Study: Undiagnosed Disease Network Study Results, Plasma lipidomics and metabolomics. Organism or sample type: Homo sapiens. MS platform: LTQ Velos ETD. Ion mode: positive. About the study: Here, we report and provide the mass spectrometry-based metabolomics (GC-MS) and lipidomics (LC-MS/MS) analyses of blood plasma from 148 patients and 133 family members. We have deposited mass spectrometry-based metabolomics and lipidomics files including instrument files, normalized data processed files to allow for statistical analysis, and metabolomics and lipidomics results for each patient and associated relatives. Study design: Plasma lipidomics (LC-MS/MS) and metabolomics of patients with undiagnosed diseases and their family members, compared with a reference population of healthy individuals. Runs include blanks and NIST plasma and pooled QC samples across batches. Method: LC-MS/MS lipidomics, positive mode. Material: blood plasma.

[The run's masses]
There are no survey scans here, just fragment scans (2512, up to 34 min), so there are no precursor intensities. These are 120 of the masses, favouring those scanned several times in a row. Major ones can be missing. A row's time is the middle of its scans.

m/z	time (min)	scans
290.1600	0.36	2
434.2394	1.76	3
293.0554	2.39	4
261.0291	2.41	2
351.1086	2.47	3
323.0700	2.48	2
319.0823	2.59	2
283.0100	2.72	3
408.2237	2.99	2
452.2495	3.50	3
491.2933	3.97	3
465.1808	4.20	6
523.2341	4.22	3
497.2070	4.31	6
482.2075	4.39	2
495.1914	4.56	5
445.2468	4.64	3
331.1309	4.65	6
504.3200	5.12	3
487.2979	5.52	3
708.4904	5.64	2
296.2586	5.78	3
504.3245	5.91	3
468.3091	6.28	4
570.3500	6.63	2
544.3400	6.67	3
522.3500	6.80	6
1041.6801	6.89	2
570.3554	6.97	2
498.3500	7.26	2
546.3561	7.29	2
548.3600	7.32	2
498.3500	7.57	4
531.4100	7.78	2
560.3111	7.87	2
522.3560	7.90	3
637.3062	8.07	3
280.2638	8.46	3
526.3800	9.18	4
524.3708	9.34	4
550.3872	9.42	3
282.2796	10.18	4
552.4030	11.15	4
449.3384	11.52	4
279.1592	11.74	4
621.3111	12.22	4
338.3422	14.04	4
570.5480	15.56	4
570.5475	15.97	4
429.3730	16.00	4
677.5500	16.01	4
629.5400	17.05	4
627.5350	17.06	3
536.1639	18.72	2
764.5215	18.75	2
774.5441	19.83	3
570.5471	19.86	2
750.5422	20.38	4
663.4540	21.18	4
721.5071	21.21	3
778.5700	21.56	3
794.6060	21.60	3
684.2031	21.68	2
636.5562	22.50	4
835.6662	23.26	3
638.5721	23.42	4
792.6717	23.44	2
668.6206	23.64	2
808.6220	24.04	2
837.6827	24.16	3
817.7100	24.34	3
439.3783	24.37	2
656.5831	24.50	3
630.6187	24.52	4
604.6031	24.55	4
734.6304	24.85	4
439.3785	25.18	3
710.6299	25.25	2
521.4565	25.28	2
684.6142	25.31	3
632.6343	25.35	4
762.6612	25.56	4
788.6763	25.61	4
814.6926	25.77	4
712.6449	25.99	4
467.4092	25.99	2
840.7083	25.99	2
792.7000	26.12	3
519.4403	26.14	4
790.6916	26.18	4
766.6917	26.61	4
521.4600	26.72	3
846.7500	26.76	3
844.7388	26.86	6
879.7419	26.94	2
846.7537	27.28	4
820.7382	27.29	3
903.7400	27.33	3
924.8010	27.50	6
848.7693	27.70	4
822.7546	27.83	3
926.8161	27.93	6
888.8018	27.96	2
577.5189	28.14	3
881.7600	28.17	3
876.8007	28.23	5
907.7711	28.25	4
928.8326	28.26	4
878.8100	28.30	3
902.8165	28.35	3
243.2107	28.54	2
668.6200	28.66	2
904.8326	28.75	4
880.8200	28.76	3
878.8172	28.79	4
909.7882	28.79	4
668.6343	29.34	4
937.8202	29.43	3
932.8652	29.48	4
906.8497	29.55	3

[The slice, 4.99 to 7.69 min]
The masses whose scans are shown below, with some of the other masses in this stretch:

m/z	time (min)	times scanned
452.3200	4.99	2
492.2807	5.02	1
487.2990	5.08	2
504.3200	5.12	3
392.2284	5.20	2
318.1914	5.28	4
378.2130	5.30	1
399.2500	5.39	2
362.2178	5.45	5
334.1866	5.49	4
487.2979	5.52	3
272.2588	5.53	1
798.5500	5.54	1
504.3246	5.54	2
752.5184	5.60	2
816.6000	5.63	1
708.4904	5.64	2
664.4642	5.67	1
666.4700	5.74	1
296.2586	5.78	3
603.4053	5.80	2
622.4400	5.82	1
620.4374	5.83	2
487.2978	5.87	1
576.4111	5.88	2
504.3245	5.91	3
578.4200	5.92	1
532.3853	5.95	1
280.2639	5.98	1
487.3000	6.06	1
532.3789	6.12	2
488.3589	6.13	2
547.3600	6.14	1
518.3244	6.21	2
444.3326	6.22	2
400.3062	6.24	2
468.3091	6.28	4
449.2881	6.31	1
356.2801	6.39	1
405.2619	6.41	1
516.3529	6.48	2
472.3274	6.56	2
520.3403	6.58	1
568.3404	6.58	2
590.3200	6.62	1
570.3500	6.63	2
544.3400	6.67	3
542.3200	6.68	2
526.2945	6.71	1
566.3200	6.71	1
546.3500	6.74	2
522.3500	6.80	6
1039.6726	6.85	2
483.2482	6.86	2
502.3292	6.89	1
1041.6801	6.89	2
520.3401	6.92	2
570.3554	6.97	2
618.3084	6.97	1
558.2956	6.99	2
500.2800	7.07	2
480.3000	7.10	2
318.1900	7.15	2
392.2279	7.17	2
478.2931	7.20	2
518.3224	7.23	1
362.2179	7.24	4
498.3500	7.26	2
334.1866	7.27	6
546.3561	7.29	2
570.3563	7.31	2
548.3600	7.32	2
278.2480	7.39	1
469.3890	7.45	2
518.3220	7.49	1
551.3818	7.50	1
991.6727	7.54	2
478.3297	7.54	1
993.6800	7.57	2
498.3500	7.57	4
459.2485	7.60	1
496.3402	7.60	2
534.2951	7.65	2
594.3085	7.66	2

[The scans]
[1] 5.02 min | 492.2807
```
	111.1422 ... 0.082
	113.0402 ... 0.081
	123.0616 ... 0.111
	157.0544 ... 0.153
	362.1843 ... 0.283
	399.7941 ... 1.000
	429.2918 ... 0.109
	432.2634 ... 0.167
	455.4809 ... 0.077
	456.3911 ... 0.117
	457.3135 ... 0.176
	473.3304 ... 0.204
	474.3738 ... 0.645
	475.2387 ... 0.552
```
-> The ion is C23H42NO10+. A better scan would help confirm this.

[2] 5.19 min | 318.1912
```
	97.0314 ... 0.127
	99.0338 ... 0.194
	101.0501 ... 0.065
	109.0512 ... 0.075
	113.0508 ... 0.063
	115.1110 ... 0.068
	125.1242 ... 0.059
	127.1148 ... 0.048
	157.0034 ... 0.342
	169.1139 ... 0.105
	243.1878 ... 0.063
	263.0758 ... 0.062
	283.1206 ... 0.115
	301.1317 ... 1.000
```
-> The ion is C15H28NO6+. A better scan would help confirm this. Some main peaks are unassigned, so the spectrum may be mixed.

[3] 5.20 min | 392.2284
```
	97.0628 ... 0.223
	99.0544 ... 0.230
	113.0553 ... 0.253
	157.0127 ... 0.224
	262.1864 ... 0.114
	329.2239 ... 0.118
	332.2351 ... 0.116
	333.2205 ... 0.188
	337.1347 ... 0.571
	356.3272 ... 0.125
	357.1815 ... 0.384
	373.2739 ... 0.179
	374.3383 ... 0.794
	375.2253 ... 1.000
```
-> Ion formula probably C18H34NO8+. A better scan would help confirm this.

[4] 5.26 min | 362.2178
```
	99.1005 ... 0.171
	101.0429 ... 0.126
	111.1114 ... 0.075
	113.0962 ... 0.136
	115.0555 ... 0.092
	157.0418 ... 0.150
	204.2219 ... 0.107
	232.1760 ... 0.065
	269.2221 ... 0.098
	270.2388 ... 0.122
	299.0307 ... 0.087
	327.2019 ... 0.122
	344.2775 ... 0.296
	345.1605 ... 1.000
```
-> The ion is C17H32NO7+. A better scan would help confirm this. Some main peaks are unassigned, so the spectrum may be mixed.

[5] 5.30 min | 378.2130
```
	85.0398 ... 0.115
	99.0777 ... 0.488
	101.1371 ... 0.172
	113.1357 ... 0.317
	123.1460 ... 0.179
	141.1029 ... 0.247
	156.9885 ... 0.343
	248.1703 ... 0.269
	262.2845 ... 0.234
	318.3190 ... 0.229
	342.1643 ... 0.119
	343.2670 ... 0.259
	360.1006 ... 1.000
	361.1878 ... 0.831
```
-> Precursor loses NH3 to 361.1878. Small ions: 141.1029 C7H13N2O+, 85.0398 C3H5N2O+.

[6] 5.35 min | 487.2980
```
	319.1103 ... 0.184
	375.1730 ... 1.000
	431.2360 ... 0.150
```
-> [M+H]+ of C29H43O4P; best candidate, uncertain: CC(C)(C)c1cc2c(c(C(C)(C)C)c1)OP(=O)(O)Oc1c(cc(C(C)(C)C)cc1C(C)(C)C)C2. Estimated probability 0.53. Class: Organic phosphoric acids and derivatives.
Peak assignments: 319.1103: C17H20O4P+ (loss of C12H24) | 375.1730: C21H28O4P+ (loss of C8H16) | 431.2360: C25H36O4P+ (loss of C4H8)
Chance of each structure for C29H43O4P [M+H]+: CC(C)(C)c1cc2c(c(C(C)(C)C)c1)OP(=O)(O)Oc1c(cc(C(C)(C)C)cc1C(C)(C)C)C2 (0.53) | CC(C)(C)c1ccc2c(C(C)(C)C)c1Cc1c(C(C)(C)C)ccc(c1C(C)(C)C)OP(=O)(O)O2 (0.04) | COP1(=O)Oc2c(cc(C(C)(C)C)cc2C(C)(C)C)-c2cc(C(C)(C)C)cc(C(C)(C)C)c2O1 (0.04) | CC(C)(C)c1cc2c(c(C(C)(C)C)c1)Cc1c(cc(C(C)(C)C)cc1C(C)(C)C)OP(=O)(O)O2 (0.04) | none of these (0.35)

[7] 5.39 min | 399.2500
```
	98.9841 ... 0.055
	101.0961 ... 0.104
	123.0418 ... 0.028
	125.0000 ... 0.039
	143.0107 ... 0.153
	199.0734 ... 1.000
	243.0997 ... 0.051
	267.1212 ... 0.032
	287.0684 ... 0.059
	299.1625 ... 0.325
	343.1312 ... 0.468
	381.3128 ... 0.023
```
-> Likely Tri(butoxyethyl)phosphate, CCCCOCCOP(=O)(OCCOCCCC)OCCOCCCC (C18H39O7P, [M+H]+). Estimated probability 0.89. Class: Organic phosphoric acids and derivatives.
Peak assignments: 98.9841: H4O4P+ | 101.0961: C6H13O+ from *CCOCCCC | 143.0107: C2H8O5P+ | 199.0734: C6H16O5P+ | 243.0997: C8H20O6P+ (loss of C10H20O) | 299.1625: C12H28O6P+ from *OP(=O)(OCCOCCCC)OCCOCCCC
Chance of each structure for C18H39O7P [M+H]+: Tri(butoxyethyl)phosphate, CCCCOCCOP(=O)(OCCOCCCC)OCCOCCCC (0.89) | none of these (0.11)

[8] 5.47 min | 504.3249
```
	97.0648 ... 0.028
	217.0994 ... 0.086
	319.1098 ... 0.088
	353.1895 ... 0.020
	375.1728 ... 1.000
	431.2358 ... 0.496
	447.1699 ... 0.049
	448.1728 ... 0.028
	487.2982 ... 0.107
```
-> Appears at about the same time as scan 6, and together they fit one molecule, C29H43O4P, as [M+H]+ there and [M+NH4]+ here. So this ion is probably C29H47NO4P+.
Peak assignments: 217.0994: C10H18O3P+ | 319.1098: C17H20O4P+ (loss of C12H27N) | 375.1728: C21H28O4P+ (loss of C8H19N) | 431.2358: C25H36O4P+ (loss of C4H11N) | 487.2982: C29H44O4P+ (loss of NH3)
Chance of each structure for C29H43O4P [M+NH4]+: CC(C)(C)c1cc2c(c(C(C)(C)C)c1)OP(=O)(O)Oc1c(cc(C(C)(C)C)cc1C(C)(C)C)C2 (0.47) | none of these (0.53)

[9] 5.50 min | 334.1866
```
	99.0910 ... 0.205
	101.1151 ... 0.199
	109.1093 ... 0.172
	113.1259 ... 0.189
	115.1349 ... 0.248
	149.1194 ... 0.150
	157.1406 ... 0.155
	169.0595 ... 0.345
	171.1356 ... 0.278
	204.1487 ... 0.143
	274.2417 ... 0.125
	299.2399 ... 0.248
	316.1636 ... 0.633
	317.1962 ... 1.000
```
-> Ion formula probably C15H28NO7+. A better scan would help confirm this. Some main peaks are unassigned, so the spectrum may be mixed.

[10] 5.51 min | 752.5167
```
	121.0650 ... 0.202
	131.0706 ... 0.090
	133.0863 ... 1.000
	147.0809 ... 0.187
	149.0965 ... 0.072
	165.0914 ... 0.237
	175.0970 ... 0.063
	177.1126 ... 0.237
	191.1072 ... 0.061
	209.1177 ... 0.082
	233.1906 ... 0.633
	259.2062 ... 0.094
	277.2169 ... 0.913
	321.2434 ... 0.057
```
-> [M+NH4]+ of C38H70O13; a weak lead is CC(C)(C)CC(C)(C)c1ccc(OCCOCCOCCOCCOCCOCCOCCOCCOCCOCCOCCOCCO)cc1 or something close to it. Estimated probability 0.51.
Peak assignments: 121.0650: C8H9O+ | 131.0706: C6H11O3+ | 133.0863: C6H13O3+ | 147.0809: C10H11O+ | 149.0965: C10H13O+ | 165.0914: C10H13O2+ | 175.0970: C8H15O4+ | 177.1126: C8H17O4+ | 191.1072: C12H15O2+ | 209.1177: C12H17O3+ | 233.1906: C16H25O+ | 259.2062: C18H27O+ | 277.2169: C18H29O2+ | 321.2434: C20H33O3+
Chance of each structure for C38H70O13 [M+NH4]+: CC(C)(C)CC(C)(C)c1ccc(OCCOCCOCCOCCOCCOCCOCCOCCOCCOCCOCCOCCO)cc1 (0.42) | CCCCCCCCc1ccc(OCCOCCOCCOCCOCCOCCOCCOCCOCCOCCOCCOCCO)cc1 (0.17) | none of these (0.41)

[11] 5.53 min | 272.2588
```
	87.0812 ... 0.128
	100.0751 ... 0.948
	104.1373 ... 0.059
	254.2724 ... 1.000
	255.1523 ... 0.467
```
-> Ion formula probably C16H34NO2+.

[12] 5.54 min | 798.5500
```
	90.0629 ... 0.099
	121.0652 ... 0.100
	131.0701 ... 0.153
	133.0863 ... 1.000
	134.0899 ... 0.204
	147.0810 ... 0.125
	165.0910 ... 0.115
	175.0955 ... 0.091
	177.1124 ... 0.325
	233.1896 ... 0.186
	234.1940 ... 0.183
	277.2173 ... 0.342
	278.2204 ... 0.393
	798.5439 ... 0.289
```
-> Ion formula probably C40H78NO14+. The selected precursor is its M+2 isotope peak. Estimated probability 0.60.

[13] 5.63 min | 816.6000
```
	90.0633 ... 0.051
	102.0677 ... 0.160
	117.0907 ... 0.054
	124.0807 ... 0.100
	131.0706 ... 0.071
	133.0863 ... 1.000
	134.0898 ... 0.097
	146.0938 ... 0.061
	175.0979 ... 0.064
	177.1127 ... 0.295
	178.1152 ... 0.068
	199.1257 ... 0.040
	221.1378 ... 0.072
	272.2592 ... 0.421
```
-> Small ions: 133.0863 C6H13O3+, 131.0706 C6H11O3+.

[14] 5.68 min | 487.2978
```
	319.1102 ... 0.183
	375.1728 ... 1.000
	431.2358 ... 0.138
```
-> [M+H]+ of C29H43O4P; best candidate, uncertain: CC(C)(C)c1cc2c(c(C(C)(C)C)c1)OP(=O)(O)Oc1c(cc(C(C)(C)C)cc1C(C)(C)C)C2. Estimated probability 0.54. Class: Organic phosphoric acids and derivatives.
Peak assignments: 319.1102: C17H20O4P+ (loss of C12H24) | 375.1728: C21H28O4P+ (loss of C8H16) | 431.2358: C25H36O4P+ (loss of C4H8)
Chance of each structure for C29H43O4P [M+H]+: CC(C)(C)c1cc2c(c(C(C)(C)C)c1)OP(=O)(O)Oc1c(cc(C(C)(C)C)cc1C(C)(C)C)C2 (0.54) | CC(C)(C)c1ccc2c(C(C)(C)C)c1Cc1c(C(C)(C)C)ccc(c1C(C)(C)C)OP(=O)(O)O2 (0.04) | COP1(=O)Oc2c(cc(C(C)(C)C)cc2C(C)(C)C)-c2cc(C(C)(C)C)cc(C(C)(C)C)c2O1 (0.04) | CC(C)(C)c1cc2c(c(C(C)(C)C)c1)Cc1c(cc(C(C)(C)C)cc1C(C)(C)C)OP(=O)(O)O2 (0.04) | none of these (0.34)

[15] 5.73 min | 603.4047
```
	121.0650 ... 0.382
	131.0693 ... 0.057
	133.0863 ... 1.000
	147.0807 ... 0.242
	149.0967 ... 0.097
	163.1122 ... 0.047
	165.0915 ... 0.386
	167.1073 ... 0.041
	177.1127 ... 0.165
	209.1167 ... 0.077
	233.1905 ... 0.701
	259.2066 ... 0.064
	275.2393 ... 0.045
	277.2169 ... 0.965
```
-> Candidate ion formulas, none certain: C39H55O5+, score 0.66. The first would be C39H54O5 as [M+H]+. If C39H55O5+: assigned product ions: 277.2169 C18H29O2+, 259.2066 C18H27O+, 233.1905 C16H25O+, 209.1167 C12H17O3+, 167.1073 C10H15O2+, 165.0915 C10H13O2+, 163.1122 C11H15O+, 149.0967 C10H13O+, 147.0807 C10H11O+, 121.0650 C8H9O+.

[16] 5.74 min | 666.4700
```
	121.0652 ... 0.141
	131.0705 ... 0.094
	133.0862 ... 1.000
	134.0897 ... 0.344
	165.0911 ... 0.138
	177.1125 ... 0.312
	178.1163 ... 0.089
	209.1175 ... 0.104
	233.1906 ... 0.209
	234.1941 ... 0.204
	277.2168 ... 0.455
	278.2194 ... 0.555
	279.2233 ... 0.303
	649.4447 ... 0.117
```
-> Ion C34H66NO11+, likely [M+NH4]+ of C34H62O11; structure open. The selected precursor is its M+2 isotope peak. Estimated probability 0.81.

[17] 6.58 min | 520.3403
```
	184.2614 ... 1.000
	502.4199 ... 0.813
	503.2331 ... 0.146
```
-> Ion formula probably C26H51NO7P+. Some main peaks are unassigned, so the spectrum may be mixed.

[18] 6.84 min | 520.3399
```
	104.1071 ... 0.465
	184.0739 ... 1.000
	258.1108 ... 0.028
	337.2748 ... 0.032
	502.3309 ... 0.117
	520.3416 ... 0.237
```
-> lysophosphatidylcholine; LPC 18:2; C26H50NO7P; [M+H]+.
Peak assignments: 104.1071: C5H14NO+ | 184.0739: C5H15NO4P+ | 502.3309: C26H49NO6P+ (loss of H2O) | 520.3416: C26H51NO7P+ precursor

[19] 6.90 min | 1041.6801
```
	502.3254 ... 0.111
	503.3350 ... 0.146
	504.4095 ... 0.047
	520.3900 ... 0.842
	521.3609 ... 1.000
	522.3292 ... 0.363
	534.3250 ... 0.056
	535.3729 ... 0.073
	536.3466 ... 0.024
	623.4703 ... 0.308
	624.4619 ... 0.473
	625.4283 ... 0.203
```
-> Ion formula probably C52H101N2O14P2+. The selected precursor is its M+2 isotope peak.

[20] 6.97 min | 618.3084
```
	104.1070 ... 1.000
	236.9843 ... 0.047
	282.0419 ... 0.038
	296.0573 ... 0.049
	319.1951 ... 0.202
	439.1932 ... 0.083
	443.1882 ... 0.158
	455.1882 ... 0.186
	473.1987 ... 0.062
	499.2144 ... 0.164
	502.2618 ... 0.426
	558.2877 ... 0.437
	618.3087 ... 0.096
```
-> Candidate ion formulas, none certain: C33H48NO8S+, score 0.28. Precursor loses C2H4O2 to 558.2877. Small ions: 104.1070 C5H14NO+.

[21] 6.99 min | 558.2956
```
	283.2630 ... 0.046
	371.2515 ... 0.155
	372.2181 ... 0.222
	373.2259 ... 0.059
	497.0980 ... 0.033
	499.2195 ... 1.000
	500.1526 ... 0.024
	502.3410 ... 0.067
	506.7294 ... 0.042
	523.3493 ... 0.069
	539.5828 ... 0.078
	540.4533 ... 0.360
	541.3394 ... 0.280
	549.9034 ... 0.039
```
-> Comes out with scan 18, and together they fit one molecule, C26H50NO7P, as [M+H]+ there and [M+K]+ here. So this ion is probably C26H50KNO7P+.

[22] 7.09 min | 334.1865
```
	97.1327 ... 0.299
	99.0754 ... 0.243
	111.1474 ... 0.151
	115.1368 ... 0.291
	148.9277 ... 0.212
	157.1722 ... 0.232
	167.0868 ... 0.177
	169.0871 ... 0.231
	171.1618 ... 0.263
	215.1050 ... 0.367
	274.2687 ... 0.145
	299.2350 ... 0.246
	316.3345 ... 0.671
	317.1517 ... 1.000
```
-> The ion is C15H28NO7+. A better scan would help confirm this.

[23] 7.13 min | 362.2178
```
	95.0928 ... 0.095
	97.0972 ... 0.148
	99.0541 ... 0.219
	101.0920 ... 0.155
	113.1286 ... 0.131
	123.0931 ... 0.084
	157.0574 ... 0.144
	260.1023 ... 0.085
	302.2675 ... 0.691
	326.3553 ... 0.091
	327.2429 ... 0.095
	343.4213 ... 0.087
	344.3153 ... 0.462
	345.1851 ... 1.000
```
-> The ion is C17H32NO7+. A better scan would help confirm this. Some main peaks are unassigned, so the spectrum may be mixed.

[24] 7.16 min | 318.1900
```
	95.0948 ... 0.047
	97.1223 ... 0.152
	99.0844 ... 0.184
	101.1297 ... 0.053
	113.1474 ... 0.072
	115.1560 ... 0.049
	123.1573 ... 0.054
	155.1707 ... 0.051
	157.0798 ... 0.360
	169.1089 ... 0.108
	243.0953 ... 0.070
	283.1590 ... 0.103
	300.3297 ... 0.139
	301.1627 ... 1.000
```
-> Ion formula probably C15H28NO6+. A better scan would help confirm this.

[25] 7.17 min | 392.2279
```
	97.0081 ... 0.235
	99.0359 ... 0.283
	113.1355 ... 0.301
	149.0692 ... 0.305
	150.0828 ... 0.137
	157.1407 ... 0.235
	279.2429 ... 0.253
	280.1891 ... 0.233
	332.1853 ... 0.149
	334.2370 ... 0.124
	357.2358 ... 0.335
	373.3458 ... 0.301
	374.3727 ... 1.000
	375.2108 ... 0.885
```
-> Ion formula probably C18H34NO8+. A better scan would help confirm this.

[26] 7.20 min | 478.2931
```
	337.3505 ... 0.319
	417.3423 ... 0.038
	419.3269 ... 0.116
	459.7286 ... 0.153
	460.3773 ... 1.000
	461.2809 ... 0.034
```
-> The ion is C23H45NO7P+. A better scan would help confirm this. Some main peaks are unassigned, so the spectrum may be mixed.

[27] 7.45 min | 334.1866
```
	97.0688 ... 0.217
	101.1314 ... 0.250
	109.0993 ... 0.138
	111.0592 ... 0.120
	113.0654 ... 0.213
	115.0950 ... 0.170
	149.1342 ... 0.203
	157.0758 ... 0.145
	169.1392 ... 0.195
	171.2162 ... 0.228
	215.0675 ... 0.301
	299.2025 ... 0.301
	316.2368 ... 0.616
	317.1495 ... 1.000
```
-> The ion is C15H28NO7+. A better scan would help confirm this.

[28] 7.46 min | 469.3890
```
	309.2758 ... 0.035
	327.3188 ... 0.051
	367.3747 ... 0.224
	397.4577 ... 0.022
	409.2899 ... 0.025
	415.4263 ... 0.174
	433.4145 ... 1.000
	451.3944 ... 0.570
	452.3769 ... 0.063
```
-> Ion formula probably C28H53O5+. A better scan would help confirm this. Some main peaks are unassigned, so the spectrum may be mixed.

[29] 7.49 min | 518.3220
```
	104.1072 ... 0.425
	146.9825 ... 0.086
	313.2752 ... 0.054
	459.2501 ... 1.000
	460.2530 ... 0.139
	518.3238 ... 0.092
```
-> Likely the lipid LPC 16:0 (C24H50NO7P, [M+Na]+). Estimated probability 0.72.
Peak assignments: 104.1072: C5H14NO+ | 146.9825: C2H5NaO4P+ | 313.2752: C19H37O3+ | 459.2501: C21H41NaO7P+ (loss of C3H9N) | 518.3238: C24H50NNaO7P+ precursor

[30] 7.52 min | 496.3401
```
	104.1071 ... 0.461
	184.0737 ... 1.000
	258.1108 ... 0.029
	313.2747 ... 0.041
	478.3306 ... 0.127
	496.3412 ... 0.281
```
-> [M+H]+ of LPC 16:0, C24H50NO7P (rule-based lipid annotation).
Peak assignments: 104.1071: C5H14NO+ | 184.0737: C5H15NO4P+ | 313.2747: C19H37O3+ (loss of C5H14NO4P) | 478.3306: C24H49NO6P+ (loss of H2O) | 496.3412: C24H51NO7P+ precursor

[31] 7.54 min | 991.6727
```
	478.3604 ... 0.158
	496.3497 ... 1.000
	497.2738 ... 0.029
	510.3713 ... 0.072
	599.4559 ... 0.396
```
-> Appears at about the same time as scan 29, and the two masses fit one molecule, C24H50NO7P, as [M+Na]+ there and [2M+H]+ here. The ion is then C48H101N2O14P2+.

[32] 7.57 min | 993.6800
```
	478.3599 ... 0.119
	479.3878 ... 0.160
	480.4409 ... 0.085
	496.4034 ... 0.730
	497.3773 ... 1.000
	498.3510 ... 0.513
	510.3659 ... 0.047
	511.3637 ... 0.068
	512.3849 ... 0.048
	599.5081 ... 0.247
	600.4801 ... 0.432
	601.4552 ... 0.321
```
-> Ion formula probably C48H101N2O14P2+. The selected precursor is its M+2 isotope peak. Estimated probability 0.85.

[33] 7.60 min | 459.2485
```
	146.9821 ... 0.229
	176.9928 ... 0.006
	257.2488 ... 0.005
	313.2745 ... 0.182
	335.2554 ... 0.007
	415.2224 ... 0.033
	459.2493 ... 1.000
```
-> [M+Na]+ of C21H41O7P; a weak lead is C=COP(=O)(O)OCC(O)COC(=O)CCCCCCCCCCCCCCC or something close to it. Estimated probability 0.51. Class: Glycerophospholipids.
Peak assignments: 146.9821: C2H5NaO4P+ | 313.2745: C19H37O3+ (loss of C2H4NaO4P) | 415.2224: C19H37NaO6P+ (loss of C2H4O) | 459.2493: C21H41NaO7P+ precursor
Chance of each structure for C21H41O7P [M+Na]+: C=COP(=O)(O)OCC(O)COC(=O)CCCCCCCCCCCCCCC (0.25) | CCCCCCCCCCCCCCCC(=O)OCC(O)COP1(=O)OCCO1 (in silico) (0.10) | none of these (0.65)

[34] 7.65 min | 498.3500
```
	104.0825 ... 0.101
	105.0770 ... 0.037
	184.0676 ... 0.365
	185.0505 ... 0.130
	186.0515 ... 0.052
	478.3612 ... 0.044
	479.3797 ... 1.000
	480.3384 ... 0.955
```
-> Precursor loses H2O to 480.3384. Small ions: 104.0825 C3H10N3O+.

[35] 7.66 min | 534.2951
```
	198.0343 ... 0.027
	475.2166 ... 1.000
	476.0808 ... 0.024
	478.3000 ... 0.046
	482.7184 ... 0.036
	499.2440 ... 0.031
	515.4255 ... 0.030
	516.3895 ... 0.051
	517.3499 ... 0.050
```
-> Appears at about the same time as scan 30, and the two masses fit one molecule, C24H50NO7P, as [M+H]+ there and [M+K]+ here. That would make the ion C24H50KNO7P+.

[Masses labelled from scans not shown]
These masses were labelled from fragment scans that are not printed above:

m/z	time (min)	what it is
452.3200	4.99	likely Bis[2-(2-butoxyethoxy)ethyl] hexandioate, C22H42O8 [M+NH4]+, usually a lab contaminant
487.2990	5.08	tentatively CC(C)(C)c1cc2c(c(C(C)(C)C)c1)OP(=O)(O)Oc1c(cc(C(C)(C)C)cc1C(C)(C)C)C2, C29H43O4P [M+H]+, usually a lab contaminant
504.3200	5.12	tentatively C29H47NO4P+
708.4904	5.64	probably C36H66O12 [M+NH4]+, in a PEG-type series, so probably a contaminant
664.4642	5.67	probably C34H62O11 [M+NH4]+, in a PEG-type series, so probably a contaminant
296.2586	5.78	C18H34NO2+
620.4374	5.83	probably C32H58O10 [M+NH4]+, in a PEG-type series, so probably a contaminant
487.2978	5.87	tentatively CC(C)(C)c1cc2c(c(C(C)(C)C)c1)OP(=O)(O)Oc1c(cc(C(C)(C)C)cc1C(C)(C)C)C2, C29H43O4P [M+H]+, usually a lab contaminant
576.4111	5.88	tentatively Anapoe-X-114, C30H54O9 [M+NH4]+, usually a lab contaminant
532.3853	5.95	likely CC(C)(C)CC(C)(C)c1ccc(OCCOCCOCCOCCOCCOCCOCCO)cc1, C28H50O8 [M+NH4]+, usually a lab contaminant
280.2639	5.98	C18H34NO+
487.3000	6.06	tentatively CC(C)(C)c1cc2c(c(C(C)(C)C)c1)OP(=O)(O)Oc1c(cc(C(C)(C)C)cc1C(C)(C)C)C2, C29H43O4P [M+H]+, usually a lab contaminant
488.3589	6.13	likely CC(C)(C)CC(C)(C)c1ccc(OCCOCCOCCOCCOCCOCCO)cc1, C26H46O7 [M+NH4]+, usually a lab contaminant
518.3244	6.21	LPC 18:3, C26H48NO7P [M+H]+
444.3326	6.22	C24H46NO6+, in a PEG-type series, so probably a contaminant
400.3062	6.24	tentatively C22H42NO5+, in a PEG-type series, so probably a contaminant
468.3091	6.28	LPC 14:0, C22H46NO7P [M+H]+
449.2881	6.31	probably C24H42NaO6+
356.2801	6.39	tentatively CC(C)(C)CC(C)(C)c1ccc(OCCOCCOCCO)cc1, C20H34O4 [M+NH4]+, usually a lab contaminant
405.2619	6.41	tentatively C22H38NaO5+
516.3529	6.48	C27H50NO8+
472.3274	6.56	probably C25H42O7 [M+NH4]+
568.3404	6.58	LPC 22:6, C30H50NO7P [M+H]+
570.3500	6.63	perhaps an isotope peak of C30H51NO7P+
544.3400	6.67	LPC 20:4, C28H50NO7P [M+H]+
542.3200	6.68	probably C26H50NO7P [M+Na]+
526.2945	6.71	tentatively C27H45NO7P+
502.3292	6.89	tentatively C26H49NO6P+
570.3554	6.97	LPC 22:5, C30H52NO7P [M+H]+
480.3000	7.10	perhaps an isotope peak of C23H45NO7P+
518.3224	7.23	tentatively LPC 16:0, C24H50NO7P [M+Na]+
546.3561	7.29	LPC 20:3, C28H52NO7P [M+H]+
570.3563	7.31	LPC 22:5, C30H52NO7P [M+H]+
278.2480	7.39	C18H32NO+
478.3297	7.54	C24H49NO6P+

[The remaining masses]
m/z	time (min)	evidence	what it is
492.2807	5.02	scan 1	probably C23H42NO10+
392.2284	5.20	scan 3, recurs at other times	tentatively C18H34NO8+ (perhaps background, or a peak's tail)
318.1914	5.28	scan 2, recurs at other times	probably C15H28NO6+ (the spectrum may be mixed) (perhaps background, or a peak's tail)
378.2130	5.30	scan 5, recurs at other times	unknown (perhaps background, or a peak's tail)
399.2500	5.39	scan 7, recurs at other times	likely Tri(butoxyethyl)phosphate, C18H39O7P [M+H]+, usually a lab contaminant (perhaps background, or a peak's tail)
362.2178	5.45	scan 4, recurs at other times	probably C17H32NO7+ (the spectrum may be mixed) (perhaps background, or a peak's tail)
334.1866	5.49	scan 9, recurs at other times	tentatively C15H28NO7+ (the spectrum may be mixed) (perhaps background, or a peak's tail)
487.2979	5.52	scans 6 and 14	tentatively CC(C)(C)c1cc2c(c(C(C)(C)C)c1)OP(=O)(O)Oc1c(cc(C(C)(C)C)cc1C(C)(C)C)C2, C29H43O4P [M+H]+, usually a lab contaminant
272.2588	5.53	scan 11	tentatively C16H34NO2+
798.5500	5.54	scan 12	perhaps an isotope peak of C40H78NO14+
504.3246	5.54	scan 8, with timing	probably [M+NH4]+ of the molecule that gives 487.2979 (C29H43O4P), usually a lab contaminant
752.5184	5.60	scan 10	tentatively CC(C)(C)CC(C)(C)c1ccc(OCCOCCOCCOCCOCCOCCOCCOCCOCCOCCOCCOCCO)cc1 or an isomer, C38H70O13 [M+NH4]+, usually a lab contaminant
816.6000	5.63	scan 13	unknown
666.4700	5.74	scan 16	perhaps an isotope peak of C34H66NO11+
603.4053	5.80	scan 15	unknown
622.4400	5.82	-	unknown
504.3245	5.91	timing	probably [M+NH4]+ of the molecule that gives 487.2978 (C29H43O4P), usually a lab contaminant
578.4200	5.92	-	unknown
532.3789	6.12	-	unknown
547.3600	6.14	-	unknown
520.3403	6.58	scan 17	tentatively C26H51NO7P+ (the spectrum may be mixed)
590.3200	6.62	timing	probably [M+Na]+ of the molecule that gives 568.3404 (LPC 22:6)
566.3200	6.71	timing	probably [M+Na]+ of the molecule that gives 544.3400 (LPC 20:4)
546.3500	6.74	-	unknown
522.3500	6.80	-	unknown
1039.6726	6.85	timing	probably [2M+H]+ of the molecule that gives 520.3401 (LPC 18:2)
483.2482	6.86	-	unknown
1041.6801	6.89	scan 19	perhaps an isotope peak of C52H101N2O14P2+
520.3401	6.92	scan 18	LPC 18:2, C26H50NO7P [M+H]+
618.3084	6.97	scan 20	unknown
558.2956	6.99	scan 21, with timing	probably [M+K]+ of the molecule that gives 520.3401 (LPC 18:2)
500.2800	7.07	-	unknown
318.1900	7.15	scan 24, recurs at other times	tentatively C15H28NO6+ (perhaps background, or a peak's tail)
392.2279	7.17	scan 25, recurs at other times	tentatively C18H34NO8+ (perhaps background, or a peak's tail)
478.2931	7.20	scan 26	probably C23H45NO7P+ (the spectrum may be mixed)
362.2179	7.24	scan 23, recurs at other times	probably C17H32NO7+ (the spectrum may be mixed) (perhaps background, or a peak's tail)
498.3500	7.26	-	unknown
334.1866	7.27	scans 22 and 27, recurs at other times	probably C15H28NO7+ (perhaps background, or a peak's tail)
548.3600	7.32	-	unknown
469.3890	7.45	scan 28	tentatively C28H53O5+ (the spectrum may be mixed)
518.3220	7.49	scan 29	likely LPC 16:0, C24H50NO7P [M+Na]+
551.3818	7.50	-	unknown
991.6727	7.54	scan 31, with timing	probably [2M+H]+ of the molecule that gives 496.3402 (LPC 16:0)
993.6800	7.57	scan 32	perhaps an isotope peak of C48H101N2O14P2+
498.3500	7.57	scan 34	unknown
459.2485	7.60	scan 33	tentatively C=COP(=O)(O)OCC(O)COC(=O)CCCCCCCCCCCCCCC or an isomer, C21H41O7P [M+Na]+
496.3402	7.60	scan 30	LPC 16:0, C24H50NO7P [M+H]+
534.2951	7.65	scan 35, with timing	probably [M+K]+ of the molecule that gives 496.3402 (LPC 16:0)
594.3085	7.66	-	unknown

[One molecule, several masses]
- At 5.52 min, 2 masses probably come from one molecule, tentatively CC(C)(C)c1cc2c(c(C(C)(C)C)c1)OP(=O)(O)Oc1c(cc(C(C)(C)C)cc1C(C)(C)C)C2 (C29H43O4P), usually a lab contaminant: 487.2979 [M+H]+ and 504.3246 [M+NH4]+.
- At 5.87 min, 2 masses probably come from one molecule, tentatively CC(C)(C)c1cc2c(c(C(C)(C)C)c1)OP(=O)(O)Oc1c(cc(C(C)(C)C)cc1C(C)(C)C)C2 (C29H43O4P), usually a lab contaminant: 487.2978 [M+H]+ and 504.3245 [M+NH4]+.
- At 6.58 min, 2 masses probably come from one molecule, LPC 22:6 (C30H50NO7P): 568.3404 [M+H]+ and 590.3200 [M+Na]+.
- At 6.67 min, 2 masses probably come from one molecule, LPC 20:4 (C28H50NO7P): 544.3400 [M+H]+ and 566.3200 [M+Na]+.
- At 6.92 min, 3 masses probably come from one molecule, LPC 18:2 (C26H50NO7P): 520.3401 [M+H]+, 558.2956 [M+K]+ and 1039.6726 [2M+H]+.
- At 7.60 min, 3 masses probably come from one molecule, LPC 16:0 (C24H50NO7P): 496.3402 [M+H]+, 534.2951 [M+K]+ and 991.6727 [2M+H]+.